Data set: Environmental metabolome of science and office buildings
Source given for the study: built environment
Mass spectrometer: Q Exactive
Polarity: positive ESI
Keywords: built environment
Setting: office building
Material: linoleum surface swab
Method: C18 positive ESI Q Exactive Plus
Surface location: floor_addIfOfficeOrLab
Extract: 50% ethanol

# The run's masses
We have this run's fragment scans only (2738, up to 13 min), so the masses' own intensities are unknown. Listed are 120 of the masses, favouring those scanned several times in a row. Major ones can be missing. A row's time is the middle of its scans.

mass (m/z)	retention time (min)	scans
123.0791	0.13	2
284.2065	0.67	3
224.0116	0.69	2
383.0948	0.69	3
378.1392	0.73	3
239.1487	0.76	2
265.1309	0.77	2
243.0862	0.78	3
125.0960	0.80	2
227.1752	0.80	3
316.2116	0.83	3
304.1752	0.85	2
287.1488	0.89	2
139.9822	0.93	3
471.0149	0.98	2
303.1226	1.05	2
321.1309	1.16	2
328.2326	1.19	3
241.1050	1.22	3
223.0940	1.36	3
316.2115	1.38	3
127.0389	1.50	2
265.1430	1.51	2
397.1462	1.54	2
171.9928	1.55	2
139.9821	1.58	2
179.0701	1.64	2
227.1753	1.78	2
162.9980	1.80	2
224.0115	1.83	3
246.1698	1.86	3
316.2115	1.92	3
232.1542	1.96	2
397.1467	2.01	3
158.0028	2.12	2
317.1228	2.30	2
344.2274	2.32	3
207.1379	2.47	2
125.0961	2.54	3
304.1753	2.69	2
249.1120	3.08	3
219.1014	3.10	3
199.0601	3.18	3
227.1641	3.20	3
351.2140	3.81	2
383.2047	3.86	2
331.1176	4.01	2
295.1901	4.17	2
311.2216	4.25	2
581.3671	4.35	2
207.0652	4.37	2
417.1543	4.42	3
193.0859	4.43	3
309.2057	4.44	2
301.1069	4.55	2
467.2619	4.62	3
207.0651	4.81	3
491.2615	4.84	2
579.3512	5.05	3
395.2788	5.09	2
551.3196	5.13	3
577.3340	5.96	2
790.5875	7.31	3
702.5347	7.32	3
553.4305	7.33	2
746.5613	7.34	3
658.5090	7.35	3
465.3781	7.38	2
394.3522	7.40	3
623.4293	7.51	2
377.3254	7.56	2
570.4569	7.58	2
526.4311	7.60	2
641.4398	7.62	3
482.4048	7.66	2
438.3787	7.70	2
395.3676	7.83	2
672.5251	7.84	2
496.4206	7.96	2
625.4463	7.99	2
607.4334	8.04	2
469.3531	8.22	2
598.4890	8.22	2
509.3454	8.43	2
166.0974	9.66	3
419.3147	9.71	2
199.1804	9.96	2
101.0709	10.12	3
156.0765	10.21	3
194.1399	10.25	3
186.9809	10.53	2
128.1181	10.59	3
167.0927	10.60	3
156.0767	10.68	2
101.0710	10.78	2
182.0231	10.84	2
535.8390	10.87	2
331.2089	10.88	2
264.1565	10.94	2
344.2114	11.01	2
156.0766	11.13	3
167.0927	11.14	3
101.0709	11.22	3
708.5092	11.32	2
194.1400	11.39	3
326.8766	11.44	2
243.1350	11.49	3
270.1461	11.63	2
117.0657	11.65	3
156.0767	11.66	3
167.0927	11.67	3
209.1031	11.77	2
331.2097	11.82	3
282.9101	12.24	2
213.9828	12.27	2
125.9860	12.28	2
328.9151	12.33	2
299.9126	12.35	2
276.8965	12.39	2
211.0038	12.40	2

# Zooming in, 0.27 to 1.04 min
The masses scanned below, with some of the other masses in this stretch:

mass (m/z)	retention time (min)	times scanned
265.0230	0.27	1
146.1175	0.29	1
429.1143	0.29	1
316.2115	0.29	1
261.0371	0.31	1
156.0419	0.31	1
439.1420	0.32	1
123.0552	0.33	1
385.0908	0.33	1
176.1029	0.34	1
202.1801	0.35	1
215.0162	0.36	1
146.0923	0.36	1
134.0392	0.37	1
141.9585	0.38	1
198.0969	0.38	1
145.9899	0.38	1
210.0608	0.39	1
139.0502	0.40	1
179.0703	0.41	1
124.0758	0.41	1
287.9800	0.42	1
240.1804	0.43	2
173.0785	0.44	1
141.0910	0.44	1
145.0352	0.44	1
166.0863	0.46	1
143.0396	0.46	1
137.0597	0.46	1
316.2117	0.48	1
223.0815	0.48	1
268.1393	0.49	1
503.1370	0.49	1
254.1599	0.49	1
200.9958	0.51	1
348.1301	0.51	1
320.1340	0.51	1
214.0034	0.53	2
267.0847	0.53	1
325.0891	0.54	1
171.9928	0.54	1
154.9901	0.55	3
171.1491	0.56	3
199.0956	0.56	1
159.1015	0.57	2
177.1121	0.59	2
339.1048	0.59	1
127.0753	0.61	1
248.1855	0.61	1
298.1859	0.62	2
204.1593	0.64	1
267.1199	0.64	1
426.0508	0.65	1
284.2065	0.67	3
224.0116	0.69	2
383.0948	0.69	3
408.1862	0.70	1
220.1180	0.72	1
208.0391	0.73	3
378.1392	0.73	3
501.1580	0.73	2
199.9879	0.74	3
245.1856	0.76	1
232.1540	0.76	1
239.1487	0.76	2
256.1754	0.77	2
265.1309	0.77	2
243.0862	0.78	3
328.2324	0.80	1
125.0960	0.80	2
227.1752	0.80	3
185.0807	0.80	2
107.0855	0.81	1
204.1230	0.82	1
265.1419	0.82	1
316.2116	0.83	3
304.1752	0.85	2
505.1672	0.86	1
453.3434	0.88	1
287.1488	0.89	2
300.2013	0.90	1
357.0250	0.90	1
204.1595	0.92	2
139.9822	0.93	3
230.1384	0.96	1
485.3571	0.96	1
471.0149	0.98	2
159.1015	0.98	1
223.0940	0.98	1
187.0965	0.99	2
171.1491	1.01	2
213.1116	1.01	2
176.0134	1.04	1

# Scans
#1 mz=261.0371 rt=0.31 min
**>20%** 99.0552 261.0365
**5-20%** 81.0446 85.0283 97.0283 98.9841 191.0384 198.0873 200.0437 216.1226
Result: Losses from the precursor: C6H10O5 to 98.9841. Small ions: 99.0552 C4H7N2O+, 97.0283 C5H5O2+, 85.0283 C4H5O2+, 81.0446 C4H5N2+. No confident formula. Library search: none.

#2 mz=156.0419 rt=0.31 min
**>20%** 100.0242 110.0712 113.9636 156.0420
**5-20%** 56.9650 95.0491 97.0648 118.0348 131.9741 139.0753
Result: Small ions: 95.0491 C6H7O+. No confident formula. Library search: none.

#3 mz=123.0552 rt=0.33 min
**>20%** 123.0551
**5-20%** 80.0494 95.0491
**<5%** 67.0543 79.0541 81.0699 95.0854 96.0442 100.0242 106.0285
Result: Likely Nicotinamide, NC(=O)c1cccnc1 (C6H6N2O, [M+H]+). Confidence 0.83. Class: Pyridines and derivatives.
Candidates for C6H6N2O [M+H]+, with the chance of each: 83% Nicotinamide, NC(=O)c1cccnc1; 17% something else
Annotated peaks: 67.0543 = C5H7+ (loss of CN2O); 80.0494 = C5H6N+ (loss of HNCO); 96.0442 = C5H6NO+ (loss of HCN); 106.0285 = C6H4NO+ (loss of NH3); 123.0551 = precursor

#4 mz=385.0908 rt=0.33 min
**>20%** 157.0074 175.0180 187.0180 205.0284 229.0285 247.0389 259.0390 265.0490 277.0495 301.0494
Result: Losses from the precursor: C6H12O6 to 205.0284. Candidate ion formulas, none certain: C20H17O8+ 0.84. If right, neutral C20H16O8, [M+H]+. Assuming C20H17O8+: peaks explained: 277.0495 C17H9O4+, 265.0490 C16H9O4+. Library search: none.

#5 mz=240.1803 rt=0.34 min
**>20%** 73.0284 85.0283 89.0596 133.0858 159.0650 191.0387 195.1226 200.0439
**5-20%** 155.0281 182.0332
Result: Tentative composition C10H26NO5+. A better scan would help confirm this. Much of the strong signal is not assigned to this ion.

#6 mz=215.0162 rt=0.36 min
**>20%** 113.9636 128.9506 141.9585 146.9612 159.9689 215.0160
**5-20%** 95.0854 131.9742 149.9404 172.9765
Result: No confident formula. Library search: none.

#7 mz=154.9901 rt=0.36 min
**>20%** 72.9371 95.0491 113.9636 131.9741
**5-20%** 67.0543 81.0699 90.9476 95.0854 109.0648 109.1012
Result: Probably not a sample metabolite as such: iron adduct ion, FeC4H7N2O+. Confidence 0.89.

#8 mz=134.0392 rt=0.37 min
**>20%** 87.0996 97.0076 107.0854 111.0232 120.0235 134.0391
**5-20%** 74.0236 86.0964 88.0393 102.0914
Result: No confident formula. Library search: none.

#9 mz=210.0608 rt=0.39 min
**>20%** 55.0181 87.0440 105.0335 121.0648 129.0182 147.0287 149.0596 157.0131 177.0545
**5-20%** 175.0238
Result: C6H12NO7+; most likely C6H8O7 as [M+NH4]+. No structure assigned.

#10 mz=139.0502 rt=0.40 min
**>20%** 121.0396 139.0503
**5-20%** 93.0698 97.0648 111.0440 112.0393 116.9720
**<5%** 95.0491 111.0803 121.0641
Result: Tentatively Urocanic acid, O=C(O)C=Cc1cnc[nH]1 (C6H6N2O2, [M+H]+). Confidence 0.62.
Candidates for C6H6N2O2 [M+H]+, with the chance of each: 62% Urocanic acid, O=C(O)C=Cc1cnc[nH]1; 38% something else
Annotated peaks: 112.0393 = C5H6NO2+ (loss of HCN); 121.0396 = C6H5N2O+ (loss of H2O); 139.0503 = precursor

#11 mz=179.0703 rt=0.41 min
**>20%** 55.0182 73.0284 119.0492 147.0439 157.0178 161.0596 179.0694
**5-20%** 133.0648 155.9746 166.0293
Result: C10H11O3+; most likely C10H10O3 as [M+H]+. No structure assigned. Confidence 0.81.
Candidates for C10H10O3 [M+H]+, with the chance of each: 15% Methyl 4-hydroxycinnamate, COC(=O)C=Cc1ccc(O)cc1; 14% Coniferyl aldehyde, COc1cc(C=CC=O)ccc1O; 3% 3-(3-hydroxy-4-methoxyphenyl)prop-2-enal, COc1ccc(C=CC=O)cc1O; 68% something else
Annotated peaks: 55.0182 = C3H3O+; 73.0284 = C3H5O2+; 119.0492 = C8H7O+ (loss of C2H4O2); 133.0648 = C9H9O+ (loss of CH2O2); 147.0439 = C9H7O2+ (loss of CH4O); 161.0596 = C10H9O2+ (loss of H2O); 179.0694 = precursor

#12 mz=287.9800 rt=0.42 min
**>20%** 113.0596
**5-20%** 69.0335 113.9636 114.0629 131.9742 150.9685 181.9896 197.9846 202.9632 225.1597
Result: Probably not a sample metabolite as such: iron adduct ion, FeC8H10NO7+. Confidence 0.87.

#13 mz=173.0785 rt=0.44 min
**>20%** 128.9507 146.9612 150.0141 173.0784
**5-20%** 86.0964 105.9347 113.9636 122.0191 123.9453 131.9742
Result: Likely inorganic or metal-containing ion. A better scan would help confirm this. Confidence 0.78.

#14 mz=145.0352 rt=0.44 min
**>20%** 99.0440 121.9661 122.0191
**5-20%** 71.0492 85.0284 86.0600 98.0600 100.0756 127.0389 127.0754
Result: Small ions: 99.0440 C5H7O2+, 85.0284 C4H5O2+, 71.0492 C4H7O+. No confident formula. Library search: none.

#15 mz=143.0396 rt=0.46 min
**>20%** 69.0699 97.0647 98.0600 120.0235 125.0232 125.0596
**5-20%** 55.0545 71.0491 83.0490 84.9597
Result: Small ions: 98.0600 C5H8NO+, 97.0647 C6H9O+, 83.0490 C5H7O+, 71.0491 C4H7O+, 69.0699 C5H9+. No confident formula. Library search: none.

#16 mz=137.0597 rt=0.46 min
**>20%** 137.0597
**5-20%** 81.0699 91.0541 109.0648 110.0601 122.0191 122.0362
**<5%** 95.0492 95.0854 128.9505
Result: C8H9O2+; most likely C8H8O2 as [M+H]+. No structure assigned. Confidence 0.79.
Candidates for C8H8O2 [M+H]+, with the chance of each: 5% 4-ethylcyclohexa-3,5-diene-1,2-dione, CCC1=CC(=O)C(=O)C=C1; 5% 3-ethylcyclohexa-3,5-diene-1,2-dione, CCC1=CC=CC(=O)C1=O; 4% 2,6-Dimethylbenzoquinone, CC1=CC(=O)C=C(C)C1=O; 86% something else
Annotated peaks: 81.0699 = C6H9+ (loss of C2O2); 91.0541 = C7H7+ (loss of CH2O2); 95.0492 = C6H7O+ (loss of C2H2O); 109.0648 = C7H9O+ (loss of CO); 122.0362 = C7H6O2+•; 137.0597 = precursor

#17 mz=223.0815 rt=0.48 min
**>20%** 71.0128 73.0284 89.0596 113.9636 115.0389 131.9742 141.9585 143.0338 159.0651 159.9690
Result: C8H15O7+; most likely C8H14O7 as [M+H]+. No structure assigned. Confidence 0.96.
Candidates for C8H14O7 [M+H]+, with the chance of each: 7% bis(2-hydroxyethyl) 2-hydroxybutanedioate, O=C(CC(O)C(=O)OCCO)OCCO; 3% O=C(CC(O)C(=O)O)OCCOCCO (in silico); 3% 2-[2-(2-hydroxyethoxy)ethoxy]butanedioic acid, O=C(O)CC(OCCOCCO)C(=O)O; 87% something else
Annotated peaks: 71.0128 = C3H3O2+; 73.0284 = C3H5O2+; 89.0596 = C4H9O2+; 115.0389 = C5H7O3+; 143.0338 = C6H7O4+; 159.0651 = C7H11O4+ (loss of CH2O2 + H2O)

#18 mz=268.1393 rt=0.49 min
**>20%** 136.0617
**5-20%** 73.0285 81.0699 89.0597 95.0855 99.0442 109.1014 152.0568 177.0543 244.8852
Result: Tentative composition C10H22NO7+. A better scan would help confirm this.

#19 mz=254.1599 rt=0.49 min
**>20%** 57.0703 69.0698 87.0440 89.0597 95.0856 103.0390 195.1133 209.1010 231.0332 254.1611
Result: Composition C10H24NO6+; not identified further. A better scan would help confirm this. Confidence 0.96.
Annotated peaks: 57.0703 = C4H9+; 69.0698 = C5H9+; 87.0440 = C4H7O2+; 89.0597 = C4H9O2+; 95.0856 = C7H11+; 103.0390 = C4H7O3+; 209.1010 = C8H17O6+ (loss of C2H7N); 254.1611 = precursor

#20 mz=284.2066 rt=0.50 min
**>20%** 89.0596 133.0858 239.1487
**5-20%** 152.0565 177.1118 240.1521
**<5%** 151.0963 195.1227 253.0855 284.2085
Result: Tentative composition C12H30NO6+. Confidence 0.58.
Candidates for C12H26O6 [M+NH4]+, with the chance of each: 26% 3,6,9,12,15-Pentaoxaheptadecan-1-ol, CCOCCOCCOCCOCCOCCO; 74% something else
Annotated peaks: 89.0596 = C4H9O2+; 133.0858 = C6H13O3+; 151.0963 = C6H15O4+; 239.1487 = C10H23O6+ (loss of C2H7N); 284.2085 = precursor

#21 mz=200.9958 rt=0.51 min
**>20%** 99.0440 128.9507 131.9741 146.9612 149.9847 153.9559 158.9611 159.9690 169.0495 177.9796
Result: Likely inorganic or metal-containing ion. Confidence 0.80.

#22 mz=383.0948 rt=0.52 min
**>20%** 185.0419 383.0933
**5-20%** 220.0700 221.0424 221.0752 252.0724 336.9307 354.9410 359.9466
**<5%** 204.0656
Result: Tentative composition C15H20NaO10+. A better scan would help confirm this.

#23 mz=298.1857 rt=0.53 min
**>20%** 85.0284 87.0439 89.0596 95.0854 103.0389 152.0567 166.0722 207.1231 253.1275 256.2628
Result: C12H28NO7+; most likely C12H24O7 as [M+NH4]+. No structure assigned. A better scan would help confirm this. Confidence 0.91.
Candidates for C12H24O7 [M+NH4]+, with the chance of each: 43% CCOC(=O)COCCOCCOCCOCCO; 57% something else
Annotated peaks: 85.0284 = C4H5O2+; 87.0439 = C4H7O2+; 89.0596 = C4H9O2+; 95.0854 = C7H11+; 103.0389 = C4H7O3+; 207.1231 = C9H19O5+ (loss of C3H9NO2); 253.1275 = C10H21O7+ (loss of C2H7N)

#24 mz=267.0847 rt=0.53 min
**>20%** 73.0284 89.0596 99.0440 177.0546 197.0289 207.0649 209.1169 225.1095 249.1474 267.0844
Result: Small ions: 99.0440 C5H7O2+, 89.0596 C4H9O2+, 73.0284 C3H5O2+. Commonly read as 89.0596 (polyethylene glycol unit), though other structures fit. No confident formula. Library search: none.

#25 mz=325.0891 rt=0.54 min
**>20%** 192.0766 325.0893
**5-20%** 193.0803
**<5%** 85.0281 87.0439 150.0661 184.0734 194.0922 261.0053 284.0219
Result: Composition C13H18NaO8+; not identified further. This ion alone may not settle the call.

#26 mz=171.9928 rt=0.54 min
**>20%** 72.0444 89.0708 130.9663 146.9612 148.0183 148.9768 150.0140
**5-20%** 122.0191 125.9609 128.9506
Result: Likely inorganic or metal-containing ion. A better scan would help confirm this. Confidence 0.78.

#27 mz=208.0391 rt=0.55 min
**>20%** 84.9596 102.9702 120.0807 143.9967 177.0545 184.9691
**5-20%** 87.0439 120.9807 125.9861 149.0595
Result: Small ions: 87.0439 C4H7O2+. No confident formula. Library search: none.

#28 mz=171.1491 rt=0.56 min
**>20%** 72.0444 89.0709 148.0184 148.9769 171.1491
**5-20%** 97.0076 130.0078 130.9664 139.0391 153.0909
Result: Tentative composition C9H19N2O+. A better scan would help confirm this. Much of the strong signal is not assigned to this ion.

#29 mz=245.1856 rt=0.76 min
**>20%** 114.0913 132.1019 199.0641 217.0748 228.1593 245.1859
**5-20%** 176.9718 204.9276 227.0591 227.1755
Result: C12H25N2O3+; most likely C12H24N2O3 as [M+H]+. No structure assigned. Confidence 0.98.
Annotated peaks: 114.0913 = C6H12NO+; 132.1019 = C6H14NO2+; 227.1755 = C12H23N2O2+ (loss of H2O); 228.1593 = C12H22NO3+ (loss of NH3); 245.1859 = precursor

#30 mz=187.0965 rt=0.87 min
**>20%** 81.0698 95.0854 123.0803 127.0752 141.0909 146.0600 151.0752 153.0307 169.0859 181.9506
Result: C9H15O4+; most likely C9H14O4 as [M+H]+. No structure assigned. Confidence 0.83.
Annotated peaks: 81.0698 = C6H9+; 95.0854 = C7H11+ (loss of C2H4O4); 123.0803 = C8H11O+ (loss of CH2O2 + H2O); 127.0752 = C7H11O2+ (loss of C2H4O2); 141.0909 = C8H13O2+ (loss of CH2O2); 151.0752 = C9H11O2+ (loss of 2 H2O); 169.0859 = C9H13O3+ (loss of H2O)

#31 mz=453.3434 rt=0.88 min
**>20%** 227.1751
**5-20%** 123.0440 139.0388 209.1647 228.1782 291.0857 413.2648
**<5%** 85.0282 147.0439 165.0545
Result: Tentative composition C24H45N4O4+. Confidence 0.74.
Annotated peaks: 123.0440 = C7H7O2+; 139.0388 = C7H7O3+; 165.0545 = C9H9O3+; 209.1647 = C12H21N2O+; 227.1751 = C12H23N2O2+

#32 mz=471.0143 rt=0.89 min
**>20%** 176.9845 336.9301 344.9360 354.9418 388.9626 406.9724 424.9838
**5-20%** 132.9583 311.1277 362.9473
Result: Likely inorganic or metal-containing ion. Confidence 0.80.

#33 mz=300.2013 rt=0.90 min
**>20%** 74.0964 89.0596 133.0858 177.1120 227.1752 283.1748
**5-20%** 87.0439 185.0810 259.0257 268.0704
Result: Tentative composition C12H30NO7+. Confidence 0.86.
Annotated peaks: 87.0439 = C4H7O2+; 89.0596 = C4H9O2+; 133.0858 = C6H13O3+; 283.1748 = C12H27O7+ (loss of NH3)

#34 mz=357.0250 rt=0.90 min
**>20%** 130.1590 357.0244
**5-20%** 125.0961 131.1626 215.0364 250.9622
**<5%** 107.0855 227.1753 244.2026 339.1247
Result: Tentative composition C12H14NaO9S+. This ion alone may not settle the call.

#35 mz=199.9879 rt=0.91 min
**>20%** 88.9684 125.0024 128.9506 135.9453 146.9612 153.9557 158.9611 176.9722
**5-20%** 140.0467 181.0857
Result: Probably not a sample metabolite as such: iron adduct ion, FeC5H8N2O3+. Confidence 0.94.

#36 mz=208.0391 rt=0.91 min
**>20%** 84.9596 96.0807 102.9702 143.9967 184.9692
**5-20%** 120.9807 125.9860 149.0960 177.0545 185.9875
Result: No confident formula. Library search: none.

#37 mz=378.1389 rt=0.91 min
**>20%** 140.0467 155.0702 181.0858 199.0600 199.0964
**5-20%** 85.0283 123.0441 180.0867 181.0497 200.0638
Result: [M+NH4]+ of C15H20O10: Glucosyringic acid, COc1cc(C(=O)O)cc(OC)c1OC1OC(CO)C(O)C(O)C1O, or an isomer much like it. Confidence 0.94. Class: Tannins.
Candidates for C15H20O10 [M+NH4]+, with the chance of each: 35% Glucosyringic acid, COc1cc(C(=O)O)cc(OC)c1OC1OC(CO)C(O)C(O)C1O; 18% Benzoic acid + 1O, 2MeO, O-Hex, COc1cc(C(=O)OC2OC(CO)C(O)C(O)C2O)cc(OC)c1O; 47% something else
Annotated peaks: 85.0283 = C4H5O2+; 123.0441 = C7H7O2+; 140.0467 = C7H8O3+•; 155.0702 = C8H11O3+; 180.0867 = C6H14NO5+; 181.0497 = C9H9O4+; 181.0858 = C10H13O3+; 199.0600 = C9H11O5+; 199.0964 = C10H15O4+

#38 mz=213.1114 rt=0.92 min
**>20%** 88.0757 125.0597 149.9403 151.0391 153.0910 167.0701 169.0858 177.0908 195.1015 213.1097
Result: Losses from the precursor: H2O to 195.1015, 2 H2O to 177.0908, C2H6O to 167.0701, C2H4O2 to 153.0910. Small ions: 169.0858 C9H13O3+, 167.0701 C9H11O3+, 153.0910 C9H13O2+, 125.0597 C7H9O2+, 88.0757 C4H10NO+. No confident formula. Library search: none.

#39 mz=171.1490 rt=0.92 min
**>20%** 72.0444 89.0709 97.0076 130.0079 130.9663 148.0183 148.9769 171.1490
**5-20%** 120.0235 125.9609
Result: Tentative composition C9H19N2O+. A better scan would help confirm this. Much of the strong signal is not assigned to this ion.

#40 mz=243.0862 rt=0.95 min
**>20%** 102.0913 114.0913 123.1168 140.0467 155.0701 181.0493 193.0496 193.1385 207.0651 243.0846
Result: C11H15O6+; most likely C11H14O6 as [M+H]+. No structure assigned. Confidence 0.98.
Candidates for C11H14O6 [M+H]+, with the chance of each: 44% 2,3-dihydroxy-1-(4-hydroxy-3,5-dimethoxyphenyl)propan-1-one, COc1cc(C(=O)C(O)CO)cc(OC)c1O; 4% methyl 2-hydroxy-2-(4-hydroxy-3,5-dimethoxyphenyl)acetate, COC(=O)C(O)c1cc(OC)c(O)c(OC)c1; 52% something else
Annotated peaks: 140.0467 = C7H8O3+•; 155.0701 = C8H11O3+ (loss of C3H4O3); 181.0493 = C9H9O4+ (loss of C2H6O2); 193.0496 = C10H9O4+; 207.0651 = C11H11O4+ (loss of 2 H2O); 243.0846 = precursor

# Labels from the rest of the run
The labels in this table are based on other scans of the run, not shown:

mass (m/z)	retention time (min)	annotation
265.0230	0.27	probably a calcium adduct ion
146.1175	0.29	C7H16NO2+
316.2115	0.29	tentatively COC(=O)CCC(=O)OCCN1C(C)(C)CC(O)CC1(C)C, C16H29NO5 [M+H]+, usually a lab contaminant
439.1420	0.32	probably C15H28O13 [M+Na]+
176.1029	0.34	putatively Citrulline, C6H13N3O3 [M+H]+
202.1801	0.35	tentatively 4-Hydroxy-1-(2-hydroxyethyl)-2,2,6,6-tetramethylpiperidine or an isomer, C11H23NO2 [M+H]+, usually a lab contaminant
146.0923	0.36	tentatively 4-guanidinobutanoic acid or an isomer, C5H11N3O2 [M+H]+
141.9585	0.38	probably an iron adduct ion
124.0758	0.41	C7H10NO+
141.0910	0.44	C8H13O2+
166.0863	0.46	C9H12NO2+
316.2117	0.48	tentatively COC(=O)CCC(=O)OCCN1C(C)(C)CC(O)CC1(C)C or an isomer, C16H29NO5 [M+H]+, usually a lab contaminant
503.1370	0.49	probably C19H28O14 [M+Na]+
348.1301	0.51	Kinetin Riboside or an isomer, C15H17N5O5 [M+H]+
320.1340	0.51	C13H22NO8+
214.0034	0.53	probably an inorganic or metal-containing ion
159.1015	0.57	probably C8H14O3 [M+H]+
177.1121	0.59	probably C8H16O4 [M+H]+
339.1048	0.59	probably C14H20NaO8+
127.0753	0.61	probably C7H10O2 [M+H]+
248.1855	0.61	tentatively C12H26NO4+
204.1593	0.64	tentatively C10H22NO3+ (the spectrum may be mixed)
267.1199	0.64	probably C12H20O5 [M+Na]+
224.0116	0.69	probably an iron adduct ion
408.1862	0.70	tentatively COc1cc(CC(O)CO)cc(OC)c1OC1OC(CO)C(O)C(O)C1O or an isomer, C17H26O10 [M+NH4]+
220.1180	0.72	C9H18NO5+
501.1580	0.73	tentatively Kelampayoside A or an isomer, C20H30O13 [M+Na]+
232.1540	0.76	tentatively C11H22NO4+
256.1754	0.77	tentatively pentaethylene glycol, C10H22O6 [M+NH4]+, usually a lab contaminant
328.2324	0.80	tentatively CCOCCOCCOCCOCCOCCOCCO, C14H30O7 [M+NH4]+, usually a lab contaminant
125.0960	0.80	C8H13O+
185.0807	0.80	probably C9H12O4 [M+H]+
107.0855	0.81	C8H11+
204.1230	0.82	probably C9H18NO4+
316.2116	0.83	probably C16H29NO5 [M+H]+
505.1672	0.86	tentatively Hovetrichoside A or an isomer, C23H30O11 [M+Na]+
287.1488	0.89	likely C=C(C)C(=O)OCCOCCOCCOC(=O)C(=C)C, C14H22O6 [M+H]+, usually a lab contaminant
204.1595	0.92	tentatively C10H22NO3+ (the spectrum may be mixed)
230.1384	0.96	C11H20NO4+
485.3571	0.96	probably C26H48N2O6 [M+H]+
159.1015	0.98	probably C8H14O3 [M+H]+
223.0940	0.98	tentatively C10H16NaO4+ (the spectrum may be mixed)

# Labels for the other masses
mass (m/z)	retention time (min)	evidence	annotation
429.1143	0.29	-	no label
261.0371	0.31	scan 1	no label
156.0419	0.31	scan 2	no label
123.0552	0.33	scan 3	likely Nicotinamide, C6H6N2O [M+H]+
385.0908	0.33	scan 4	no label
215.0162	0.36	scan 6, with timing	probably [M+Na]+ of the molecule that gives 210.0608 (C6H8O7)
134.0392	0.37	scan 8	no label
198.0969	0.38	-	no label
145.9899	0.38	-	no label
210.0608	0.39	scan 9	probably C6H8O7 [M+NH4]+
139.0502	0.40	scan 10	tentatively Urocanic acid, C6H6N2O2 [M+H]+
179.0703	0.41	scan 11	probably C10H10O3 [M+H]+
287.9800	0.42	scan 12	probably an iron adduct ion
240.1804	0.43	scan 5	tentatively C10H26NO5+ (the spectrum may be mixed)
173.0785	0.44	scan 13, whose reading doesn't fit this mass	no label
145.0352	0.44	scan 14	no label
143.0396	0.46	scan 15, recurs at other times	no label (perhaps background, or a peak's tail)
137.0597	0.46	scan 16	probably C8H8O2 [M+H]+
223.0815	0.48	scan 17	probably C8H14O7 [M+H]+
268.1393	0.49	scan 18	tentatively C10H22NO7+
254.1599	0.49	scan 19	probably C10H24NO6+
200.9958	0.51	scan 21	probably an inorganic or metal-containing ion
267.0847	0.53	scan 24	no label
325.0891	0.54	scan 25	probably C13H18NaO8+
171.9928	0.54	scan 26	probably an inorganic or metal-containing ion
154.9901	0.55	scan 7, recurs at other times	probably an iron adduct ion (perhaps background, or a peak's tail)
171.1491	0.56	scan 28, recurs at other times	tentatively C9H19N2O+ (the spectrum may be mixed) (perhaps background, or a peak's tail)
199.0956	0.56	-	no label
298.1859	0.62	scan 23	probably C12H24O7 [M+NH4]+
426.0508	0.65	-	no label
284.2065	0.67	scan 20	tentatively C12H30NO6+
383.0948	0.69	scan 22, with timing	probably [M+Na]+ of the molecule that gives 378.1392 (Glucosyringic acid or an isomer)
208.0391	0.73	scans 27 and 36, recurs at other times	no label (perhaps background, or a peak's tail)
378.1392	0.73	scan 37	Glucosyringic acid or an isomer, C15H20O10 [M+NH4]+
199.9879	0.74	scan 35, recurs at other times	probably an iron adduct ion (perhaps background, or a peak's tail)
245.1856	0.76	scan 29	probably C12H24N2O3 [M+H]+
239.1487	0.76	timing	probably [M+H]+ of the molecule that gives 256.1754 (tentatively pentaethylene glycol), usually a lab contaminant
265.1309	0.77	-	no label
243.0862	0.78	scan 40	probably C11H14O6 [M+H]+
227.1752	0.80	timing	probably [M+H-H2O]+ of the molecule that gives 245.1856 (C12H24N2O3)
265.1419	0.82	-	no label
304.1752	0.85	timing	probably [M+NH4]+ of the molecule that gives 287.1488 (likely C=C(C)C(=O)OCCOCCOCCOC(=O)C(=C)C), usually a lab contaminant
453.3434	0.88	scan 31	tentatively C24H45N4O4+
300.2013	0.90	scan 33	tentatively C12H30NO7+
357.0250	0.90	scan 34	tentatively C12H14NaO9S+
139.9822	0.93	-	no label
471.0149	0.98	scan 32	probably an inorganic or metal-containing ion
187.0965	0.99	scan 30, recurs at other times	probably C9H14O4 [M+H]+ (perhaps background, or a peak's tail)
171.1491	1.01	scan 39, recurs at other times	tentatively C9H19N2O+ (the spectrum may be mixed) (perhaps background, or a peak's tail)
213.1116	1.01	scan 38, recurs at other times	no label (perhaps background, or a peak's tail)
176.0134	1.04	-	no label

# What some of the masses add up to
- At 0.39 min, 2 masses probably come from one molecule, C6H8O7: 210.0608 [M+NH4]+ and 215.0162 [M+Na]+.
- At 0.73 min, 2 masses probably come from one molecule, Glucosyringic acid or an isomer (C15H20O10): 378.1392 [M+NH4]+ and 383.0948 [M+Na]+.
- At 0.76 min, 2 masses probably come from one molecule, C12H24N2O3: 245.1856 [M+H]+ and 227.1752 [M+H-H2O]+.
- At 0.77 min, 2 masses probably come from one molecule, tentatively pentaethylene glycol (C10H22O6), usually a lab contaminant: 256.1754 [M+NH4]+ and 239.1487 [M+H]+.
- At 0.89 min, 2 masses probably come from one molecule, likely C=C(C)C(=O)OCCOCCOCCOC(=O)C(=C)C (C14H22O6), usually a lab contaminant: 287.1488 [M+H]+ and 304.1752 [M+NH4]+.